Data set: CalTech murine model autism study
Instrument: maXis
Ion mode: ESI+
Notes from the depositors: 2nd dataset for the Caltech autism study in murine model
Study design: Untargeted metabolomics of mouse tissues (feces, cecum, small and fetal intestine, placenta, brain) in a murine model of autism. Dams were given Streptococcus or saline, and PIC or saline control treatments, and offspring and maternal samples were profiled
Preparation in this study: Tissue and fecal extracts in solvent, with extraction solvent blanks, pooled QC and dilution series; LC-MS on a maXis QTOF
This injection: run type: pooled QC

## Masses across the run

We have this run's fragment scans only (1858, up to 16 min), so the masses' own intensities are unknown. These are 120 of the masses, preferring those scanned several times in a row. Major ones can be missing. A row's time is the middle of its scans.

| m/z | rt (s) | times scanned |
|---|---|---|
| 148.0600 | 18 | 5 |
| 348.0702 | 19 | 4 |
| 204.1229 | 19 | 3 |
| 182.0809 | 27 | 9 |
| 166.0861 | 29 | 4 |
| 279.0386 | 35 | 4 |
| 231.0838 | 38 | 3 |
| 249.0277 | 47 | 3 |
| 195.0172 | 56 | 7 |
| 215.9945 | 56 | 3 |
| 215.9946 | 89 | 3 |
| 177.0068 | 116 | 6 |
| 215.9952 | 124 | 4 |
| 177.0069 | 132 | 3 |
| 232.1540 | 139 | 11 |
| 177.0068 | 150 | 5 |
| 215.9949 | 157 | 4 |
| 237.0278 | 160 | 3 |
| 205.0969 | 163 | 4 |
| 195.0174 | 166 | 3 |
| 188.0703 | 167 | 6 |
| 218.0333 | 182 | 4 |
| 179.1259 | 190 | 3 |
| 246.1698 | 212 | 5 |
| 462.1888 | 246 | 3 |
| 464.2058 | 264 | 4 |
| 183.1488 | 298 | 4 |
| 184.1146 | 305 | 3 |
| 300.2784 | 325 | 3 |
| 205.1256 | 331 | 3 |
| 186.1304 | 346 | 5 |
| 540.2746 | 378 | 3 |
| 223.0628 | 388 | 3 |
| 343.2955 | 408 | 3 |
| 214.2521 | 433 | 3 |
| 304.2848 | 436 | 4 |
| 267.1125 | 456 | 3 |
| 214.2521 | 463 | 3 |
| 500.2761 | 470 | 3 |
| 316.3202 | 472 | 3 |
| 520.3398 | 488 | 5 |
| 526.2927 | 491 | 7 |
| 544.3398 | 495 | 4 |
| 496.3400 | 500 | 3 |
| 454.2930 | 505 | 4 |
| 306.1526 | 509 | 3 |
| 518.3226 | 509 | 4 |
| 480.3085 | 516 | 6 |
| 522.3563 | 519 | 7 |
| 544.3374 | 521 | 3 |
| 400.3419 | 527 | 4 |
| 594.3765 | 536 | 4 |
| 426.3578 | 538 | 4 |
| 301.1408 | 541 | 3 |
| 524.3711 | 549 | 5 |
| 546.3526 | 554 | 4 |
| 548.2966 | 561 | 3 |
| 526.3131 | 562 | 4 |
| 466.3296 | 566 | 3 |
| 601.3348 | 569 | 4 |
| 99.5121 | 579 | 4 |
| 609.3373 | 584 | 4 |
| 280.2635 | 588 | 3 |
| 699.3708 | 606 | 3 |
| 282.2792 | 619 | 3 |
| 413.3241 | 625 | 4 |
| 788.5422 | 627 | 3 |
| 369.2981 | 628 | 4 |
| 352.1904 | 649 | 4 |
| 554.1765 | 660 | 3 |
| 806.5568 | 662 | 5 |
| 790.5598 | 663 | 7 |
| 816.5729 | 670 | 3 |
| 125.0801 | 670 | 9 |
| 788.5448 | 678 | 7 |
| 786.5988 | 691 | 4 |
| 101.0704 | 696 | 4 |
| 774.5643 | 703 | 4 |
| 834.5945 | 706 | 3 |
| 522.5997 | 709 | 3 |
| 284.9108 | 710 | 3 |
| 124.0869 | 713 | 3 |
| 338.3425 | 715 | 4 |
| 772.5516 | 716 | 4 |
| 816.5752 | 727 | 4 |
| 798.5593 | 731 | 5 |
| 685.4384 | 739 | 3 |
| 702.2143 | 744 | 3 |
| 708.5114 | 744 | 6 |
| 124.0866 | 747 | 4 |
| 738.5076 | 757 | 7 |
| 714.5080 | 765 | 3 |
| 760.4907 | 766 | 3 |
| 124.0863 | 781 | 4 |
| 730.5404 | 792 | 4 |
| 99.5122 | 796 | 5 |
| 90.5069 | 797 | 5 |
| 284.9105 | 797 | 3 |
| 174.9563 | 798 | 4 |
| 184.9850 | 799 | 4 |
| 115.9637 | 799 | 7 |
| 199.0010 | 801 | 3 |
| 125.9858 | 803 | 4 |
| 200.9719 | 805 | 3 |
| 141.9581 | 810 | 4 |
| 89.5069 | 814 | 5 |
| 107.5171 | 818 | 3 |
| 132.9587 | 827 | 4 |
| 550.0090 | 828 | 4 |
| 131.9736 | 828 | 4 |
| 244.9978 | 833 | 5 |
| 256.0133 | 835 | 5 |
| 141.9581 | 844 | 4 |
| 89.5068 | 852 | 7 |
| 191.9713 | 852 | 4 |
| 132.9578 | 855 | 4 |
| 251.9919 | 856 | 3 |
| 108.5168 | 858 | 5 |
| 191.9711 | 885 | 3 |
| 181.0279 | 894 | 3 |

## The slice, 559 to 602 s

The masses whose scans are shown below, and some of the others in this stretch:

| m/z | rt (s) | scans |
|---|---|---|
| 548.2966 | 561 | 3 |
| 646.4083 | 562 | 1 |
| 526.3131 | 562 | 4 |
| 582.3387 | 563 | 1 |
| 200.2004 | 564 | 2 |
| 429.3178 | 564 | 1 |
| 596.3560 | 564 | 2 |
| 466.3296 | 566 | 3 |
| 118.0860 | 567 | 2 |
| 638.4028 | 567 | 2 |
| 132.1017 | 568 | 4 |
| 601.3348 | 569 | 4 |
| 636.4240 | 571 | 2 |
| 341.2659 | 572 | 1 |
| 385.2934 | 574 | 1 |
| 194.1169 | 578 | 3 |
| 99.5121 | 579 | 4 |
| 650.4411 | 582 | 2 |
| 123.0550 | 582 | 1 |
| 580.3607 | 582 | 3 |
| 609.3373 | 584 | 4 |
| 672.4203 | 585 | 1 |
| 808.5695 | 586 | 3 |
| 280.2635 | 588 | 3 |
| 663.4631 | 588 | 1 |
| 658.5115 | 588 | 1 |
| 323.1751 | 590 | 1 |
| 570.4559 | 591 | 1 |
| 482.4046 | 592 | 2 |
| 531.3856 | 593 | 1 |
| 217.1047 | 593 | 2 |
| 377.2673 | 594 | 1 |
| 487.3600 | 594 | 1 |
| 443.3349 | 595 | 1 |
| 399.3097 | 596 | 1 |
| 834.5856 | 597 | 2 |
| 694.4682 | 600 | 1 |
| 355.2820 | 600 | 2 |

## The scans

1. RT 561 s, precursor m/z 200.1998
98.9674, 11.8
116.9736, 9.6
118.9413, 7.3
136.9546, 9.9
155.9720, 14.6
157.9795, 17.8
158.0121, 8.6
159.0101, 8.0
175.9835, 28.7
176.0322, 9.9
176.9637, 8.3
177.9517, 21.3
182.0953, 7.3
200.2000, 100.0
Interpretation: Tentative composition C12H26NO+. A better scan would help confirm this.

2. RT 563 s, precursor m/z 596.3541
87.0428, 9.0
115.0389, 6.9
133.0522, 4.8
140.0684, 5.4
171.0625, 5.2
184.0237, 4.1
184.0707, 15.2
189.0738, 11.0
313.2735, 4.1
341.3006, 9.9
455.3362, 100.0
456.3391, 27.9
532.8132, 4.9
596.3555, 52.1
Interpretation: The ion is C28H55NO10P+. A better scan would help confirm this.
Peak assignments: m/z 87.0428 C4H7O2+ | m/z 115.0389 C5H7O3+ | m/z 184.0237 C7H6NO5+ | m/z 189.0738 C8H13O5+ | m/z 313.2735 C19H37O3+ | m/z 455.3362 C26H47O6+ | m/z 596.3555 precursor

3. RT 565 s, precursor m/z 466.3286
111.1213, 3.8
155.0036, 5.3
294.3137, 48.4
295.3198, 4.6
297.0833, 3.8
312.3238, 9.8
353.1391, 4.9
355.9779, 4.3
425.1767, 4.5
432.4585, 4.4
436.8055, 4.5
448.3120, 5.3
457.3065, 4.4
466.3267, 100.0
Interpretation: Likely the lipid LPE O-18:1 (C23H48NO6P, [M+H]+).
Peak assignments: m/z 294.3137 C20H40N+ | m/z 312.3238 C20H42NO+ | m/z 466.3267 precursor

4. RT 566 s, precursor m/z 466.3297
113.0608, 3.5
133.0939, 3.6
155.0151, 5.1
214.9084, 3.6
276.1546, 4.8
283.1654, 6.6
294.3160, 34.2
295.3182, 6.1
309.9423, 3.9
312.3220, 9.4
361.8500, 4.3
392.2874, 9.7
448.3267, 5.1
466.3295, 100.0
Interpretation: A weak lead: LPE O-18:1, C23H48NO6P, [M+H]+.

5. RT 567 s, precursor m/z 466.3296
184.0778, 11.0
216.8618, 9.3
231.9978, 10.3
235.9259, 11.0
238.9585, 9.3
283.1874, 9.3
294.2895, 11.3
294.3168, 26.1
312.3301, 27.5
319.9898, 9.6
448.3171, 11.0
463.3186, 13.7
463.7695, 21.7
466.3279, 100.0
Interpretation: The ion is C23H49NO6P+. A better scan would help confirm this.

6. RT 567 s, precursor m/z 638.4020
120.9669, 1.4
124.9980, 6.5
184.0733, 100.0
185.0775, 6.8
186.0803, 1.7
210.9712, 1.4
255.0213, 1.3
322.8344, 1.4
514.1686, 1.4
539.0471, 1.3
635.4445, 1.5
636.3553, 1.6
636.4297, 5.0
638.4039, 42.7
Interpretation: A weak lead: PC 23:1;O2, C31H60NO10P, [M+H]+.
Peak assignments: m/z 184.0733 C5H15NO4P+ | m/z 638.4039 precursor

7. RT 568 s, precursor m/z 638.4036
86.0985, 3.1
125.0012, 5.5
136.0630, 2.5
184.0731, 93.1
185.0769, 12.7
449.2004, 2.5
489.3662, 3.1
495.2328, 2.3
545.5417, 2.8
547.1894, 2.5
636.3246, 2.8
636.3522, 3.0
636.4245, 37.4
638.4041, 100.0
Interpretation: A weak lead: PC 23:1;O2, C31H60NO10P, [M+H]+.
Peak assignments: m/z 184.0731 C5H15NO4P+ | m/z 638.4041 precursor

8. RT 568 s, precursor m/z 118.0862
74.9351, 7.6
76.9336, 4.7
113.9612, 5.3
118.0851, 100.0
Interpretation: The ion is C5H12NO2+.

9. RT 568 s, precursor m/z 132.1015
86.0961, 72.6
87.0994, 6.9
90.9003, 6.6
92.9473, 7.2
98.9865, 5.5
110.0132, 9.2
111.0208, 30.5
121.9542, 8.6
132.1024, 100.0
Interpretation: Tentatively Leucine, CC(C)CC(N)C(=O)O or a related isomer (C6H13NO2, [M+H]+). Likely class: Carboxylic acids and derivatives. A better scan would help confirm this.
Peak assignments: m/z 86.0961 C5H12N+ (CH2O2 lost) | m/z 132.1024 precursor

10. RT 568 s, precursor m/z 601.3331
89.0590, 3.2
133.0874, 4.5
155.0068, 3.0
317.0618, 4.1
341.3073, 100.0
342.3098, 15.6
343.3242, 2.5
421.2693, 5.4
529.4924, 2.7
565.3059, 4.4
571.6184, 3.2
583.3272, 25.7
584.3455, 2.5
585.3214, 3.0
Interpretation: Tentative composition C27H54O12P+. A better scan would help confirm this.

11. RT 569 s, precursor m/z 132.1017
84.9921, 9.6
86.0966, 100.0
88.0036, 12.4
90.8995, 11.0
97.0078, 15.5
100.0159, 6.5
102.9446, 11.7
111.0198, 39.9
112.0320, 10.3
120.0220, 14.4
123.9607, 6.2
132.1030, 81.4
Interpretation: Tentatively Leucine, CC(C)CC(N)C(=O)O or a related isomer (C6H13NO2, [M+H]+).

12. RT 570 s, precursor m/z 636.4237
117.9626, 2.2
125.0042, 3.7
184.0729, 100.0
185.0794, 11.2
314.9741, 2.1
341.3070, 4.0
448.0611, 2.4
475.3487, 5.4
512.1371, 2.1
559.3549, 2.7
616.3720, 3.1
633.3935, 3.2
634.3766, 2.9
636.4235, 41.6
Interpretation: A weak lead: PC 24:1;O, C32H62NO9P, [M+H]+.
Peak assignments: m/z 184.0729 C5H15NO4P+ | m/z 185.0794 C9H13O4+

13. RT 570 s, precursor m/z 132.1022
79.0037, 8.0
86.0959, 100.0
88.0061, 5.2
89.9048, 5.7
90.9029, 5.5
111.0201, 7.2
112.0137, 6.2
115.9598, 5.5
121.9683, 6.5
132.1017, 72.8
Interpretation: Tentatively Leucine, CC(C)CC(N)C(=O)O or a related isomer (C6H13NO2, [M+H]+). Likely class: Carboxylic acids and derivatives. A better scan would help confirm this.
Peak assignments: m/z 86.0959 C5H12N+ (CH2O2 lost) | m/z 132.1017 precursor

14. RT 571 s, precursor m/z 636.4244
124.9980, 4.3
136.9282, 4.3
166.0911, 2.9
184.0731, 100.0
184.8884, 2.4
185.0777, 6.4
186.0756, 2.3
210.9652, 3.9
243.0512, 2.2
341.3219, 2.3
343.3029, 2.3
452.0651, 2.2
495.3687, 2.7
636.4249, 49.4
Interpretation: A weak lead: PC 24:1;O, C32H62NO9P, [M+H]+.
Peak assignments: m/z 184.0731 C5H15NO4P+ | m/z 636.4249 precursor

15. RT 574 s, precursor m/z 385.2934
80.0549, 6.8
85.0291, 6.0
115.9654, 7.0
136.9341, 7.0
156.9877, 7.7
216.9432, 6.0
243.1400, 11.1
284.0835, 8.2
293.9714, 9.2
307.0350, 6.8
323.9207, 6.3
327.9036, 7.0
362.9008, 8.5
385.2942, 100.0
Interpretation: Tentative composition C20H42NaO5+. This ion alone may not settle the call.

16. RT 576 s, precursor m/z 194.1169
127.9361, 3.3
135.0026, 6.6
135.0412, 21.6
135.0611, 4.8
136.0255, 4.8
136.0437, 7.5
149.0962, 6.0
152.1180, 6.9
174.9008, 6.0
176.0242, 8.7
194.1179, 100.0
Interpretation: Tentative composition C11H16NO2+.

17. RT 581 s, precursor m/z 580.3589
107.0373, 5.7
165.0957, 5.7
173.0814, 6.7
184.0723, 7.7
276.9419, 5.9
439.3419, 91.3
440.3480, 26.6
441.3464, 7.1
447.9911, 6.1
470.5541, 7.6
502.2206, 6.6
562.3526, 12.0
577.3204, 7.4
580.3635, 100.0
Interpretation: Tentative composition C28H55NO9P+.
Peak assignments: m/z 173.0814 C8H13O4+ | m/z 184.0723 C5H15NO4P+ | m/z 439.3419 C26H47O5+ | m/z 562.3526 C28H53NO8P+ (H2O lost) | m/z 580.3635 precursor

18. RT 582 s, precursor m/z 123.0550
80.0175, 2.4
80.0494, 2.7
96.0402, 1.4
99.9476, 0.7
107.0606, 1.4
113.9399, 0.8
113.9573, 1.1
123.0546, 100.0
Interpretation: [M+H]+ of C6H6N2O; best candidate, uncertain: Nicotinamide, NC(=O)c1cccnc1.

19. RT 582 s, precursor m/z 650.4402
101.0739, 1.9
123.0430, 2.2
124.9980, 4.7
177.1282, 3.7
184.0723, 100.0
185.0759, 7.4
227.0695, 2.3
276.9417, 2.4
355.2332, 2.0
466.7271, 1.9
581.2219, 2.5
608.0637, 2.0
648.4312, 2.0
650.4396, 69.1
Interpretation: The ion is C33H65NO9P+. Likely class: Glycerophospholipids.
Peak assignments: m/z 184.0723 C5H15NO4P+ | m/z 650.4396 precursor

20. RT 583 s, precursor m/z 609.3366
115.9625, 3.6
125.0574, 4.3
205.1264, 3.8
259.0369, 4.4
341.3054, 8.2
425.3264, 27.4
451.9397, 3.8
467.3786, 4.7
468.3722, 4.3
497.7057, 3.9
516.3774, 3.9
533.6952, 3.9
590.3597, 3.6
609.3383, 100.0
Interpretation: Tentative composition C34H50NaO8+. This ion alone may not settle the call.

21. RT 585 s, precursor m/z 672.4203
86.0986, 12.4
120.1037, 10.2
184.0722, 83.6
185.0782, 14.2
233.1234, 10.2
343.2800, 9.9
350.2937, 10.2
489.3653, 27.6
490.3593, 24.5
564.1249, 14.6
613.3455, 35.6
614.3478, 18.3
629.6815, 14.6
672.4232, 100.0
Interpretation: Tentative composition C33H64NNaO9P+.
Peak assignments: m/z 613.3455 C30H55NaO9P+ (C3H9N lost) | m/z 672.4232 precursor

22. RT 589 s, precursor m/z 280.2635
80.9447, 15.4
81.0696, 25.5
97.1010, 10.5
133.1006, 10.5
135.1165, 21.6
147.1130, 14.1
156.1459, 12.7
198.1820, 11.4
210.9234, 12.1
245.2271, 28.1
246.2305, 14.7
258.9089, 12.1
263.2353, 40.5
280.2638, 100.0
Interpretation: The ion is C18H34NO+.

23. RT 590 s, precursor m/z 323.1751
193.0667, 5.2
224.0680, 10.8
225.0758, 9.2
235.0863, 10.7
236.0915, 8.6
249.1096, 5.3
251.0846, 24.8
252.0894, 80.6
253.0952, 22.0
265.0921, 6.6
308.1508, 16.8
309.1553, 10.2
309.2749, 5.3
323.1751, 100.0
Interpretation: C20H23N2O2+; most likely C20H22N2O2 as [M+H]+. No structure assigned. A better scan would help confirm this.
Possible structures for C20H22N2O2 [M+H]+ (probability): 1-(methylamino)-4-(pentylamino)anthracene-9,10-dione, CCCCCNc1ccc(NC)c2c1C(=O)c1ccccc1C2=O, p=0.27 | not listed, p=0.73
Peak assignments: m/z 235.0863 C15H11N2O+ (C5H12O lost) | m/z 323.1751 precursor

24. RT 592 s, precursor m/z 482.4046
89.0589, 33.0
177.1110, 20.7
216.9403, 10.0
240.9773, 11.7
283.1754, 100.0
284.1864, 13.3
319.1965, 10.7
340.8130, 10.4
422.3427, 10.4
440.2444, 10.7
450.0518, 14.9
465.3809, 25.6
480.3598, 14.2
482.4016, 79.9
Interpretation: Tentative composition C25H56NO7+. The call may need more than this one scan.
Possible structures for C25H52O7 [M+NH4]+ (probability): CCCCCCCCCCCCCOCCOCCOCCOCCOCCOCCO, p=0.15 | CCCCCCCCCCCC(C)OCCOCCOCCOCCOCCOCCO (in silico), p=0.03 | not listed, p=0.82
Peak assignments: m/z 283.1754 C12H27O7+ | m/z 465.3809 C25H53O7+ (NH3 lost) | m/z 482.4016 precursor

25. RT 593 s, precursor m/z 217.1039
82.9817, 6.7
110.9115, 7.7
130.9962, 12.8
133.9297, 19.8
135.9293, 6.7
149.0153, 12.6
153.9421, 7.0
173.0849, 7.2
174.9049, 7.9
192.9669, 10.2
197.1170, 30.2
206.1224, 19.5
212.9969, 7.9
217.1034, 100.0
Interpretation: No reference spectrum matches. No formula scored well.

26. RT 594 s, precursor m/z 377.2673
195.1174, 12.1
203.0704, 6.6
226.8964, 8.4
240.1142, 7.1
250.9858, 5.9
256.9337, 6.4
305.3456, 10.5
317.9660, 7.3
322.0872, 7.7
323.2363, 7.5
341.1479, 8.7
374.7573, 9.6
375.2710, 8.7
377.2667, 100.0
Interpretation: The ion is C21H38NaO4+. This ion alone may not settle the call.

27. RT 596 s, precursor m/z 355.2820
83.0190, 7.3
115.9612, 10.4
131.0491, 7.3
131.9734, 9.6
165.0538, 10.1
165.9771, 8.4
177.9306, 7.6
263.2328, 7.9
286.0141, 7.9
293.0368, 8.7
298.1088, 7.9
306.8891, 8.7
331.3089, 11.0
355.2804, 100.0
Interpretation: Tentative composition C21H39O4+. A better scan would help confirm this.

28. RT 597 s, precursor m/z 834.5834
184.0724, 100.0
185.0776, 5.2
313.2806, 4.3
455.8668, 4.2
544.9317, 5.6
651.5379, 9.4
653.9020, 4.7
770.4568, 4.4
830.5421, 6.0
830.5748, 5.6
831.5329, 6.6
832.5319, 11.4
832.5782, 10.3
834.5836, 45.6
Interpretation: Tentative composition C44H85NO11P+.
Peak assignments: m/z 184.0724 C5H15NO4P+ | m/z 834.5836 precursor

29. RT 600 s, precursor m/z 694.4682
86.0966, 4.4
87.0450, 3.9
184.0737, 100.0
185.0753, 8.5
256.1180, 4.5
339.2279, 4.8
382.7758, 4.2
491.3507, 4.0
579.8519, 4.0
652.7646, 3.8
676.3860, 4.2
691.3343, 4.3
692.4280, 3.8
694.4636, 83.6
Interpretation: Likely the lipid PC 27:1;O2 (C35H68NO10P, [M+H]+). A better scan would help confirm this.
Peak assignments: m/z 86.0966 C5H12N+ | m/z 184.0737 C5H15NO4P+ | m/z 256.1180 C12H18NO5+ | m/z 339.2279 C16H36O5P+ | m/z 491.3507 C26H52O6P+ | m/z 694.4636 precursor

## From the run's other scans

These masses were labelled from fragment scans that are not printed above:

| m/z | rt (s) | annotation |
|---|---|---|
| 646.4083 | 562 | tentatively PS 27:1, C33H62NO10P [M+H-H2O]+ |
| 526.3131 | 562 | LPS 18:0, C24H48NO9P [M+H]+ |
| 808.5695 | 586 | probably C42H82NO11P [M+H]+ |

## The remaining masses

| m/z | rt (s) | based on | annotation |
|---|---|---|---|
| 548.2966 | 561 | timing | probably [M+Na]+ of the molecule that gives 526.3131 (LPS 18:0) |
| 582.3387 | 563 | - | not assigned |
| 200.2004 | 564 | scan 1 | tentatively C12H26NO+ |
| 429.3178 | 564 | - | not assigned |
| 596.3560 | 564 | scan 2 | probably C28H55NO10P+ |
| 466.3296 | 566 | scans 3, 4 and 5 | likely LPE O-18:1, C23H48NO6P [M+H]+ |
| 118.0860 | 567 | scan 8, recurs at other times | probably C5H12NO2+ (perhaps background, or a peak's tail) |
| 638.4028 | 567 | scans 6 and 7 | tentatively PC 23:1;O2, C31H60NO10P [M+H]+ |
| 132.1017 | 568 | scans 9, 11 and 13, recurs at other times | tentatively Leucine or an isomer, C6H13NO2 [M+H]+ (perhaps background, or a peak's tail) |
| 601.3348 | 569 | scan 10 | tentatively C27H54O12P+ |
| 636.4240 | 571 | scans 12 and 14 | tentatively PC 24:1;O, C32H62NO9P [M+H]+ |
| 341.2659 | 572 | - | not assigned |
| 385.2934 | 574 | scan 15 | tentatively C20H42NaO5+ |
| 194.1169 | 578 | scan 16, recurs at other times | tentatively C11H16NO2+ (perhaps background, or a peak's tail) |
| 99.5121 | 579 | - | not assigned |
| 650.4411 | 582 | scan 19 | C33H65NO9P+ |
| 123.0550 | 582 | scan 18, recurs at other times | tentatively Nicotinamide, C6H6N2O [M+H]+ (perhaps background, or a peak's tail) |
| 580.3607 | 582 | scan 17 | tentatively C28H55NO9P+ |
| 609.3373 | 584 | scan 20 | tentatively C34H50NaO8+ |
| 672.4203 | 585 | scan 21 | tentatively C33H64NNaO9P+ |
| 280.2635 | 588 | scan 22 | probably C18H34NO+ |
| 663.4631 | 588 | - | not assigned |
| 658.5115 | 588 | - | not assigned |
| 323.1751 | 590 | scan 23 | probably C20H22N2O2 [M+H]+ |
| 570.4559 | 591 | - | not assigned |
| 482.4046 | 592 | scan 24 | tentatively C25H56NO7+ |
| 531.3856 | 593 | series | likely a PEG-type polymer or detergent, one of a series with steps of C2H4O |
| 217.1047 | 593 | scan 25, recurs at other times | not assigned (perhaps background, or a peak's tail) |
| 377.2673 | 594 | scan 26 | probably C21H38NaO4+ |
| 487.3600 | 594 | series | likely a PEG-type polymer or detergent, one of a series with steps of C2H4O |
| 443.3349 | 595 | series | likely a PEG-type polymer or detergent, one of a series with steps of C2H4O |
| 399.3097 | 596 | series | likely a PEG-type polymer or detergent, one of a series with steps of C2H4O |
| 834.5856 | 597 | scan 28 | tentatively C44H85NO11P+ |
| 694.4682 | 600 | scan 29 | likely PC 27:1;O2, C35H68NO10P [M+H]+ |
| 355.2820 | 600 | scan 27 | tentatively C21H39O4+, in a PEG-type series, so probably a contaminant |

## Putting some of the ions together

- At 562 s, 2 masses probably come from one molecule, LPS 18:0 (C24H48NO9P): 526.3131 [M+H]+ and 548.2966 [M+Na]+.